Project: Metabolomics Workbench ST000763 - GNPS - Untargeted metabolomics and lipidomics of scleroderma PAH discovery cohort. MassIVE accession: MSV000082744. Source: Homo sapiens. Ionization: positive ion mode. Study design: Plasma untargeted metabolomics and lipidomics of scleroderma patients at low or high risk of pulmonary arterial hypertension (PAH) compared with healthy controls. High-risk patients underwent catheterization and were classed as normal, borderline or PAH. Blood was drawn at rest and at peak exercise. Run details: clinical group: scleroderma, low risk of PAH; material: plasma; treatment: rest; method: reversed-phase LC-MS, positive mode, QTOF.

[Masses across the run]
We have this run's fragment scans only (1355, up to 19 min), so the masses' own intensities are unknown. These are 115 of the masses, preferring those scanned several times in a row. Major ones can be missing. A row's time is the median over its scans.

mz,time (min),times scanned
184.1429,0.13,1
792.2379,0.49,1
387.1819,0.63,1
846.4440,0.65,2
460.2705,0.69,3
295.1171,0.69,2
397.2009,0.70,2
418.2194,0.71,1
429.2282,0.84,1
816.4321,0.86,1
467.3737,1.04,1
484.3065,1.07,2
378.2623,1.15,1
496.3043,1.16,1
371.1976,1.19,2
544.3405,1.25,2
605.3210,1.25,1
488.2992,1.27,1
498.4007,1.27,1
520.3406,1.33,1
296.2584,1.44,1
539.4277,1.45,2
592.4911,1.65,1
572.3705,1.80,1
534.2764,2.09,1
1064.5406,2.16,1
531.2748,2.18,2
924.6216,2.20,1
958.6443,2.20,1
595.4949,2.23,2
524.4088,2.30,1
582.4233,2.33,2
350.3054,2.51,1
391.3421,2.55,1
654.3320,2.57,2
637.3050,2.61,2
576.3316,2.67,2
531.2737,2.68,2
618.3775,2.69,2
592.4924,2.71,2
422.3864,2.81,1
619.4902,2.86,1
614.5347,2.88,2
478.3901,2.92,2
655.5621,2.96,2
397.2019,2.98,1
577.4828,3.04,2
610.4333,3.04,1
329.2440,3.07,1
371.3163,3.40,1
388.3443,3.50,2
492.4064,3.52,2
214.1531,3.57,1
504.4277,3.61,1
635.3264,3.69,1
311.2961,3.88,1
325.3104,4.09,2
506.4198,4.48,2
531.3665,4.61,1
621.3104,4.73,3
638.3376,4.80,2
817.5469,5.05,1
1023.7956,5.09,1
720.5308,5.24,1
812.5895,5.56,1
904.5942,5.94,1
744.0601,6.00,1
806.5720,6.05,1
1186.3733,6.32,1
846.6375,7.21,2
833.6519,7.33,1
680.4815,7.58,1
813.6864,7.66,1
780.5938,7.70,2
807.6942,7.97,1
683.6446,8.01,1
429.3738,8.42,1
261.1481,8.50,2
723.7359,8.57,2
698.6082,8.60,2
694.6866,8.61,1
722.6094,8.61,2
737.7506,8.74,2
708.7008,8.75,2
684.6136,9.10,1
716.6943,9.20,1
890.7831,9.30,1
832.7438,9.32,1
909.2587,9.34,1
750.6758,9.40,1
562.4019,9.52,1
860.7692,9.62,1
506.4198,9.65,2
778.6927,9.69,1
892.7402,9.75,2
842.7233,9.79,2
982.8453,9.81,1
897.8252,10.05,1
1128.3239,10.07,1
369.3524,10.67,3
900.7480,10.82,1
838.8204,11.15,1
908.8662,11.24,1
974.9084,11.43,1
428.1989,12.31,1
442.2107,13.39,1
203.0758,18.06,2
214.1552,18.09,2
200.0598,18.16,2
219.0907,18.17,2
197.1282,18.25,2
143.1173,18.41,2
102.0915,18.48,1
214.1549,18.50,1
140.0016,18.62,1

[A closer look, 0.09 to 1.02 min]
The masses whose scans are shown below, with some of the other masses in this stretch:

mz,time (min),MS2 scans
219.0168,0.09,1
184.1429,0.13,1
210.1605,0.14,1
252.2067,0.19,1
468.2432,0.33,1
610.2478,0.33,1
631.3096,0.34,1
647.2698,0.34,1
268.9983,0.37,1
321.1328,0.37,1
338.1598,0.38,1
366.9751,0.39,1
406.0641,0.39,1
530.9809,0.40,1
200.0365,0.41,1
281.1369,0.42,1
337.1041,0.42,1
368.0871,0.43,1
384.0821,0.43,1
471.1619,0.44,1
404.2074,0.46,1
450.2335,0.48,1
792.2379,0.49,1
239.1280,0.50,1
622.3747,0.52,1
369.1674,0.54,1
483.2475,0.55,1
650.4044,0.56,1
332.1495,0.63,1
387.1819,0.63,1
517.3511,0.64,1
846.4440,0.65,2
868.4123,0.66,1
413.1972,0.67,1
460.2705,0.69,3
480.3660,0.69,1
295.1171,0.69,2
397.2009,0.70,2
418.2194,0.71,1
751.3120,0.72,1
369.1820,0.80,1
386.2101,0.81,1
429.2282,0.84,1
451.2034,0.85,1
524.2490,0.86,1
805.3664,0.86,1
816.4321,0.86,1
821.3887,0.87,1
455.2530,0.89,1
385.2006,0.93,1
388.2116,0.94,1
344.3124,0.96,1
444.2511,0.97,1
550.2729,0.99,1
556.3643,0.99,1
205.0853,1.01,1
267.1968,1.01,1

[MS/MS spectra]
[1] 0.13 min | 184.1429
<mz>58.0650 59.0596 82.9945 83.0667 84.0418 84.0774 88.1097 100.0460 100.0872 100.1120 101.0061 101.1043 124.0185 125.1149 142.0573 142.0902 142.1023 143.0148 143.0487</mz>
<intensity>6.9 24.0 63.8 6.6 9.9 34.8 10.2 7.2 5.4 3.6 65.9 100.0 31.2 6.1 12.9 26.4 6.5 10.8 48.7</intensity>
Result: By mass alone: 59.0596 C2H7N2+, 58.0650 C3H8N+.

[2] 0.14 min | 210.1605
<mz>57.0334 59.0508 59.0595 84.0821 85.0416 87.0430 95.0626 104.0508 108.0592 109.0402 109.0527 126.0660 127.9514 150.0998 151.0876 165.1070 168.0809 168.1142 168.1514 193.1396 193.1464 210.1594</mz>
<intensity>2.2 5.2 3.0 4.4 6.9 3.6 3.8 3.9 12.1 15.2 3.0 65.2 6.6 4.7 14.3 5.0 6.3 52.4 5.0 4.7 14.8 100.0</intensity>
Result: Ion C11H20N3O+, likely [M+H]+ of C11H19N3O; structure open. This scan alone may not settle the call.
Peak assignments:
- 210.1594 = C11H20N3O+ (precursor)
- 168.1142 = C8H14N3O+
- 151.0876 = C8H11N2O+
- 126.0660 = C5H8N3O+
- 109.0402 = C5H5N2O+
- 59.0595 = C2H7N2+

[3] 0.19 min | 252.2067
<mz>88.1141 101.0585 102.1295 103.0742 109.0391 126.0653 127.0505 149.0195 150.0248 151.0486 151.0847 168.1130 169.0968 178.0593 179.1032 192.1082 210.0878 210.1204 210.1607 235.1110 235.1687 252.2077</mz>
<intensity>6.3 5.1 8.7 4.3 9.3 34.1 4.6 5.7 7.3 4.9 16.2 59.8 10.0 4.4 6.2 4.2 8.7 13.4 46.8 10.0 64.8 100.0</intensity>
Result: Precursor loses C3H6 to 210.1607. By mass alone: 109.0391 C5H5N2O+. Tentative formulas, best first: C14H26N3O+ 0.21.

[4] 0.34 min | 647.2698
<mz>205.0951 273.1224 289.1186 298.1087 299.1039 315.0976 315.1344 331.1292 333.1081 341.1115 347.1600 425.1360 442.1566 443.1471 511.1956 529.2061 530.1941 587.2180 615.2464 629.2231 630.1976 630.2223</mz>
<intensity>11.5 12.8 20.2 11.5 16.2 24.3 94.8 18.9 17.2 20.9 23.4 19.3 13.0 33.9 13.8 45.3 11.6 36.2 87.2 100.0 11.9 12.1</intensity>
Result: Precursor loses CH4O to 615.2464.

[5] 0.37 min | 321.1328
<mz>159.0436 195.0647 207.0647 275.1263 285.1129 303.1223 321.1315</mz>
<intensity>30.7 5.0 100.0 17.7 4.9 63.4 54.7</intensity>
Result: [M+H]+, C17H20O6, COc1c(C)c2c(c(O)c1CC=C(C)CCC(=O)O)C(=O)OC2, mycophenolic acid [level 2]. Belongs to Organoheterocyclic compounds / Isocoumarans.
Peak assignments:
- 321.1315 = C17H21O6+ (precursor)
- 303.1223 = C17H19O5+
- 285.1129 = C17H17O4+
- 275.1263 = C16H19O4+
- 207.0647 = C11H11O4+
- 195.0647 = C10H11O4+
- 159.0436 = C10H7O2+

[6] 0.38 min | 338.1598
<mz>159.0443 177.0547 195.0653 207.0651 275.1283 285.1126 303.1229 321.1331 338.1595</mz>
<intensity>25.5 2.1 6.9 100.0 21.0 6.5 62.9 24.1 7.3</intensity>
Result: Elutes with scan 5, and the two masses fit one molecule, C17H20O6, as [M+H]+ there and [M+NH4]+ here. Neutral formula C17H20O6 ([M+NH4]+); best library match mycophenolic acid, SMILES O1Cc2c(C)c(OC)c(CC=C(C)CCC(=O)O)c(O)c2C1=O.
Peak assignments:
- 338.1595 = C17H24NO6+ (precursor)
- 321.1331 = C17H21O6+
- 303.1229 = C17H19O5+
- 285.1126 = C17H17O4+
- 275.1283 = C16H19O4+
- 207.0651 = C11H11O4+
- 195.0653 = C10H11O4+
- 177.0547 = C10H9O3+
- 159.0443 = C10H7O2+

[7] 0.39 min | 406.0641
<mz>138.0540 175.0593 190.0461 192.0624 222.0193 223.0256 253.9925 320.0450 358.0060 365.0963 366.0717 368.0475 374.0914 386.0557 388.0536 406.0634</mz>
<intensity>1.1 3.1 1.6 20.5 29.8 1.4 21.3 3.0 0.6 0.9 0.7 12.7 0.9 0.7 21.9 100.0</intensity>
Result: C16H15F2N3O4S, seen as [M+Na]+. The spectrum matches Pantoprazole, COc1ccnc(CS(=O)c2nc3ccc(OC(F)F)cc3[nH]2)c1OC (MSI level 2).
Peak assignments:
- 406.0634 = C16H15F2N3NaO4S+ (precursor)
- 388.0536 = C16H13F2N3NaO3S+
- 374.0914 = C16H15F2N3NaO4+
- 175.0593 = C8H12FOS+
- 138.0540 = C7H8NO2+

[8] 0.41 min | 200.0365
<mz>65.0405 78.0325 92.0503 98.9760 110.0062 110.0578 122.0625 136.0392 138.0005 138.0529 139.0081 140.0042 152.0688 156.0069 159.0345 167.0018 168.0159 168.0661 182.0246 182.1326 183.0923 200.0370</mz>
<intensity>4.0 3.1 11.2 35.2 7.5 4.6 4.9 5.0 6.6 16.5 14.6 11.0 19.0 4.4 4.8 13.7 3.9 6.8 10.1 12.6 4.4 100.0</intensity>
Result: Likely iron adduct ion: FeC7H14NO2+.

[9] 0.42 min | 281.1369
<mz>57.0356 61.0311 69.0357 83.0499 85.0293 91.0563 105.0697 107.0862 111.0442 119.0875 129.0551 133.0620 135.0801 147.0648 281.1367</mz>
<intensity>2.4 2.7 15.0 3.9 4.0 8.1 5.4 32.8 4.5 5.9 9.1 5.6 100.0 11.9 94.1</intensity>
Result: Ion formula C15H21O5+; adduct and structure open.
Peak assignments:
- 281.1367 = C15H21O5+ (precursor)
- 147.0648 = C6H11O4+
- 135.0801 = C9H11O+
- 129.0551 = C6H9O3+
- 111.0442 = C6H7O2+
- 107.0862 = C8H11+
- 105.0697 = C8H9+

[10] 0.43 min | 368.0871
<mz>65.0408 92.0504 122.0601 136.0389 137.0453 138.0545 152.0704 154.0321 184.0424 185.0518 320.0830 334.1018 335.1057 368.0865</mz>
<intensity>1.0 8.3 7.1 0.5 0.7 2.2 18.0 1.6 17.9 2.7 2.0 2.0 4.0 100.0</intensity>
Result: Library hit: Pantoprazole sulfide; C16H15F2N3O3S; [M+H]+; COc1ccnc(CSc2nc3cc(OC(F)F)ccc3[nH]2)c1OC.
Peak assignments:
- 368.0865 = C16H16F2N3O3S+ (precursor)
- 335.1057 = C16H15F2N3O3+•
- 334.1018 = C16H14F2N3O3+
- 320.0830 = C15H12F2N3O3+
- 184.0424 = C8H10NO2S+
- 152.0704 = C8H10NO2+
- 138.0545 = C7H8NO2+
- 122.0601 = C7H8NO+
- 65.0408 = C2H6FO+

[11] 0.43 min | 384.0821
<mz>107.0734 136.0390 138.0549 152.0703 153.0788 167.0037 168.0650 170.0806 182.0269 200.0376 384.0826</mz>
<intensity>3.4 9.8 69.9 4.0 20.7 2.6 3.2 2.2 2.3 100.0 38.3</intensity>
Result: Appears at about the same time as scan 7, and together they fit one molecule, C16H15F2N3O4S, as [M+Na]+ there and [M+H]+ here. C16H15F2N3O4S, seen as [M+H]+. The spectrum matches Pantoprazole, COc1ccnc(CS(=O)c2nc3ccc(OC(F)F)cc3[nH]2)c1OC (MSI level 2). Belongs to Organoheterocyclic compounds > Benzimidazoles.
Peak assignments:
- 384.0826 = C16H16F2N3O4S+ (precursor)
- 152.0703 = C8H10NO2+
- 138.0549 = C7H8NO2+
- 136.0390 = C7H6NO2+

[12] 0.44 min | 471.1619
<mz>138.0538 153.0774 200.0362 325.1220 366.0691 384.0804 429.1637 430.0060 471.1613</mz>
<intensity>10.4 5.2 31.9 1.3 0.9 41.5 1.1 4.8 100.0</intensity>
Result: Ion formula probably C20H32KO10+. Another ion of the same compound would help confirm this.

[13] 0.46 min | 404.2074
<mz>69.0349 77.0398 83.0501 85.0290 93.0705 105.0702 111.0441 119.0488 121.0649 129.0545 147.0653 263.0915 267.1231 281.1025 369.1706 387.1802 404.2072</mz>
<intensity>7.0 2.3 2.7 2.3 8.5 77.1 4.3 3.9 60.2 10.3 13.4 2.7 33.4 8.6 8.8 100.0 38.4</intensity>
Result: Ion C22H30NO6+, likely [M+NH4]+ of C22H26O6; structure open.
Peak assignments:
- 404.2072 = C22H30NO6+ (precursor)
- 387.1802 = C22H27O6+
- 369.1706 = C22H25O5+
- 281.1025 = C14H17O6+
- 267.1231 = C14H19O5+
- 147.0653 = C6H11O4+
- 129.0545 = C6H9O3+
- 121.0649 = C8H9O+
- 111.0441 = C6H7O2+
- 105.0702 = C8H9+
- 93.0705 = C7H9+
Structure candidates for C22H26O6 [M+NH4]+, most likely first:
- Cc1ccc(C2OC3COC(c4ccc(C)cc4)OC3C(C(O)CO)O2)cc1 47%
- Cc1cccc(C2OC3COC(c4cccc(C)c4)OC3C(C(O)CO)O2)c1 6%
- Cc1ccccc1C1OC2COC(c3ccccc3C)OC2C(C(O)CO)O1 5%
- Cc1ccc(C2OCC(C3OC(c4ccc(C)cc4)OC3C(O)CO)O2)cc1 4%
- something else 38%

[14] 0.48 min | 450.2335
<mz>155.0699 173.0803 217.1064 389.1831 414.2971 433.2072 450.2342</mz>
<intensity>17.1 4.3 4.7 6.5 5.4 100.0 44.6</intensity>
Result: [M+NH4]+ of C20H32O10, probably 1,4,7,14,17,20-hexaoxacyclohexacosane-8,13,21,26-tetrone, O=C1CCCCC(=O)OCCOCCOC(=O)CCCCC(=O)OCCOCCO1. Class: Carboxylic acids and derivatives.
Peak assignments:
- 450.2342 = C20H36NO10+ (precursor)
- 433.2072 = C20H33O10+
- 389.1831 = C18H29O9+
- 217.1064 = C10H17O5+
- 173.0803 = C8H13O4+
- 155.0699 = C8H11O3+
Structure candidates for C20H32O10 [M+NH4]+, most likely first:
- 1,4,7,14,17,20-hexaoxacyclohexacosane-8,13,21,26-tetrone, O=C1CCCCC(=O)OCCOCCOC(=O)CCCCC(=O)OCCOCCO1 74%
- something else 26%

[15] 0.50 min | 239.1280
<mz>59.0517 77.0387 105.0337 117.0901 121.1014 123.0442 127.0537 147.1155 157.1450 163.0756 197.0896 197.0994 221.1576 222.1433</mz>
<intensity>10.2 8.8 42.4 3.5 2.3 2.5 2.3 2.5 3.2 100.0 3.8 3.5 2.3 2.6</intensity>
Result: Ion C13H19O4+, likely [M+H]+ of C13H18O4; structure open.
Peak assignments:
- 163.0756 = C10H11O2+
- 105.0337 = C7H5O+
- 77.0387 = C6H5+

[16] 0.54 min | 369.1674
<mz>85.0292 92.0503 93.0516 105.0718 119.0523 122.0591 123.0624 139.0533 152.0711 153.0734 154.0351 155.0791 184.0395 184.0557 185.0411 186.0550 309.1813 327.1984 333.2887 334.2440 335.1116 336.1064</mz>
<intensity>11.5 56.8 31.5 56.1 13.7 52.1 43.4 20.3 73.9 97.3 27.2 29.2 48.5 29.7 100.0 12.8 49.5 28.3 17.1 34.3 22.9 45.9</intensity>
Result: Ion formula probably C22H25O5+. This scan alone may not settle the call.

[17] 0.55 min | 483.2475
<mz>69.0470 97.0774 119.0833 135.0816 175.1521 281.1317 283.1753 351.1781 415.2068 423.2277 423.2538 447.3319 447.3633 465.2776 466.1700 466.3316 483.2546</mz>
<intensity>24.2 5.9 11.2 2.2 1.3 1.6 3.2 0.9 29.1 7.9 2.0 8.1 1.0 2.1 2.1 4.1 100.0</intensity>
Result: Precursor loses C2H4O2 to 423.2277. By mass alone: 135.0816 C9H11O+.

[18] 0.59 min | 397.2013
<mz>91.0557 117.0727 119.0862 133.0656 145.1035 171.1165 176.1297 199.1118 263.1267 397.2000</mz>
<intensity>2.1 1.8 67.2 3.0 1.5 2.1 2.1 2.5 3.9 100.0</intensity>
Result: Ion formula C24H29O5+; adduct and structure open.
Peak assignments:
- 397.2000 = C24H29O5+ (precursor)
- 263.1267 = C15H19O4+
- 133.0656 = C9H9O+
- 119.0862 = C9H11+
Structure candidates for C24H30O6 [M+H-H2O]+, most likely first:
- Dimethyldibenzylidene sorbitol, Cc1ccc(C2OC3COC(c4ccc(C)c(C)c4)OC3C(C(O)CO)O2)cc1C 21%
- Cc1ccc(C)c(C2OC3COC(c4cc(C)ccc4C)OC3C(C(O)CO)O2)c1 7%
- something else 72%

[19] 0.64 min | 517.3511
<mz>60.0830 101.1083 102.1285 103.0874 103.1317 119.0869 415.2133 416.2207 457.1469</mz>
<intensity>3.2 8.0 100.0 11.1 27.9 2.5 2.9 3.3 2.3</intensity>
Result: By mass alone: 103.0874 C4H11N2O+, 102.1285 C6H16N+, 101.1083 C5H13N2+.

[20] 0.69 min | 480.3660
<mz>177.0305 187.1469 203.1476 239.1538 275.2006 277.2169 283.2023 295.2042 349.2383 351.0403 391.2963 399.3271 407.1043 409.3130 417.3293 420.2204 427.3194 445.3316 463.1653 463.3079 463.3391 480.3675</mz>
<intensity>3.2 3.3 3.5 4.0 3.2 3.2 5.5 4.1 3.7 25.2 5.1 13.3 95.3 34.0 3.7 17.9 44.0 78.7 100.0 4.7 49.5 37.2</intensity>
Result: Ion formula probably C28H50NO5+. This scan alone may not settle the call.

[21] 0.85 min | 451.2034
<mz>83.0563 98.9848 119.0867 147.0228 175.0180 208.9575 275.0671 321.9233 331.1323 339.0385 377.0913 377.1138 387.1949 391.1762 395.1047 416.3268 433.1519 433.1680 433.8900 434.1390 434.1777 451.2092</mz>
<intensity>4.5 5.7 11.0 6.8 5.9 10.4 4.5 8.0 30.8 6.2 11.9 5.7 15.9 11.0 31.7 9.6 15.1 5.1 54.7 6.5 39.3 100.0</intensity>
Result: Precursor loses NH3 to 434.1777. By mass alone: 119.0867 C9H11+.

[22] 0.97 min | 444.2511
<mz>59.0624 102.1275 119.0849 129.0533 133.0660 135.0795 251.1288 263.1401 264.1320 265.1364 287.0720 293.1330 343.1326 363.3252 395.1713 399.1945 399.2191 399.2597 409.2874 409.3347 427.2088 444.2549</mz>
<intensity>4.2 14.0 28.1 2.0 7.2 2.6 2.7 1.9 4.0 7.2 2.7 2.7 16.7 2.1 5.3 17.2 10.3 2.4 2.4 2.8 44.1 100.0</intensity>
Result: Precursor loses C2H7N to 399.1945. By mass alone: 102.1275 C6H16N+.

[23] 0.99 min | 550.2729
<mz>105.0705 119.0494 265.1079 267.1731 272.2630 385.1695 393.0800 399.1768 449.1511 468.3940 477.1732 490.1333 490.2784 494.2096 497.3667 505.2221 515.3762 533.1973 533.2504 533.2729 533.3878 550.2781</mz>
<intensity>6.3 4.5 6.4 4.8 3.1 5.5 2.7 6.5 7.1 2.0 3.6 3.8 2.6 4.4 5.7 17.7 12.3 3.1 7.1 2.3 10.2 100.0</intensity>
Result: Precursor loses C4H8 to 494.2096. By mass alone: 105.0705 C8H9+.

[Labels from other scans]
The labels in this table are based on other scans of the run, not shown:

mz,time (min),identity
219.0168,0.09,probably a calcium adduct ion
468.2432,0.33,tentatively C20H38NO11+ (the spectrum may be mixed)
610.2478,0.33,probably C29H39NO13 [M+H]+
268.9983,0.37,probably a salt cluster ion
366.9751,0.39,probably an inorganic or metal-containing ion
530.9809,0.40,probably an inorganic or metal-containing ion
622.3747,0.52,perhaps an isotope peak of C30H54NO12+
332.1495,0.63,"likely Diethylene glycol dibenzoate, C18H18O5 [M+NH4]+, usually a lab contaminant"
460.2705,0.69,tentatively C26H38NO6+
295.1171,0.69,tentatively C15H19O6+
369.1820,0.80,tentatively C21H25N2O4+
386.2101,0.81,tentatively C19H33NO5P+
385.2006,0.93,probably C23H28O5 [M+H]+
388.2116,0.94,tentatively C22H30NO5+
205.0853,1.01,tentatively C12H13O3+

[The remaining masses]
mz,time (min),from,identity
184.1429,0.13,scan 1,not assigned
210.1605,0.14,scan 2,probably C11H19N3O [M+H]+
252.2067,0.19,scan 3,not assigned
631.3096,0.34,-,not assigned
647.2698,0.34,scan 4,not assigned
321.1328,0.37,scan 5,"putatively mycophenolic acid, C17H20O6 [M+H]+"
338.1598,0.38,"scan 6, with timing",probably [M+NH4]+ of the molecule that gives 321.1328 (putatively mycophenolic acid)
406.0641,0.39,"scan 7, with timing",probably [M+Na]+ of the molecule that gives 384.0821 (putatively Pantoprazole)
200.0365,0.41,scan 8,probably an iron adduct ion
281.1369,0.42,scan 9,C15H21O5+
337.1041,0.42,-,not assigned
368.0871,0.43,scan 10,"putatively Pantoprazole sulfide, C16H15F2N3O3S [M+H]+"
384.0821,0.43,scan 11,"putatively Pantoprazole, C16H15F2N3O4S [M+H]+"
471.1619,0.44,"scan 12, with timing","probably [M+K]+ of the molecule that gives 450.2335 (C20H32O10), usually a lab contaminant"
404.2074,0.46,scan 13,probably C22H26O6 [M+NH4]+
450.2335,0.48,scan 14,"likely 1,4,7,14,17,20-hexaoxacyclohexacosane-8,13,21,26-tetrone, C20H32O10 [M+NH4]+, usually a lab contaminant"
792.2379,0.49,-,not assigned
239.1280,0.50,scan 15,probably C13H18O4 [M+H]+
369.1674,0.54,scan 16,tentatively C22H25O5+
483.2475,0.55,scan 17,not assigned
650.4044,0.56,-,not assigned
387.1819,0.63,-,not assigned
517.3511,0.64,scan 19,not assigned
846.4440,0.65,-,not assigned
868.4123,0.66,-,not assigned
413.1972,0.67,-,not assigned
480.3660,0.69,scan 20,tentatively C28H50NO5+
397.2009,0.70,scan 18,C24H29O5+
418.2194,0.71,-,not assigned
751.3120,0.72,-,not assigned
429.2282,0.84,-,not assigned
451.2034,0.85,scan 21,not assigned
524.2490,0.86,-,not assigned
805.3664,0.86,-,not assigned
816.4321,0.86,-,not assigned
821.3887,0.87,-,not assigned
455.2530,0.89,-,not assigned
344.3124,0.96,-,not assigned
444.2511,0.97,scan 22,not assigned
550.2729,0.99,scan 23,not assigned
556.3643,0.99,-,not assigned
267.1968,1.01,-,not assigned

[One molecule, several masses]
- At 0.37 min, 2 masses probably come from one molecule, putatively mycophenolic acid (C17H20O6): 321.1328 [M+H]+ and 338.1598 [M+NH4]+.
- At 0.43 min, 2 masses probably come from one molecule, putatively Pantoprazole (C16H15F2N3O4S): 384.0821 [M+H]+ and 406.0641 [M+Na]+.
- At 0.48 min, 2 masses probably come from one molecule, likely 1,4,7,14,17,20-hexaoxacyclohexacosane-8,13,21,26-tetrone (C20H32O10), usually a lab contaminant: 450.2335 [M+NH4]+ and 471.1619 [M+K]+.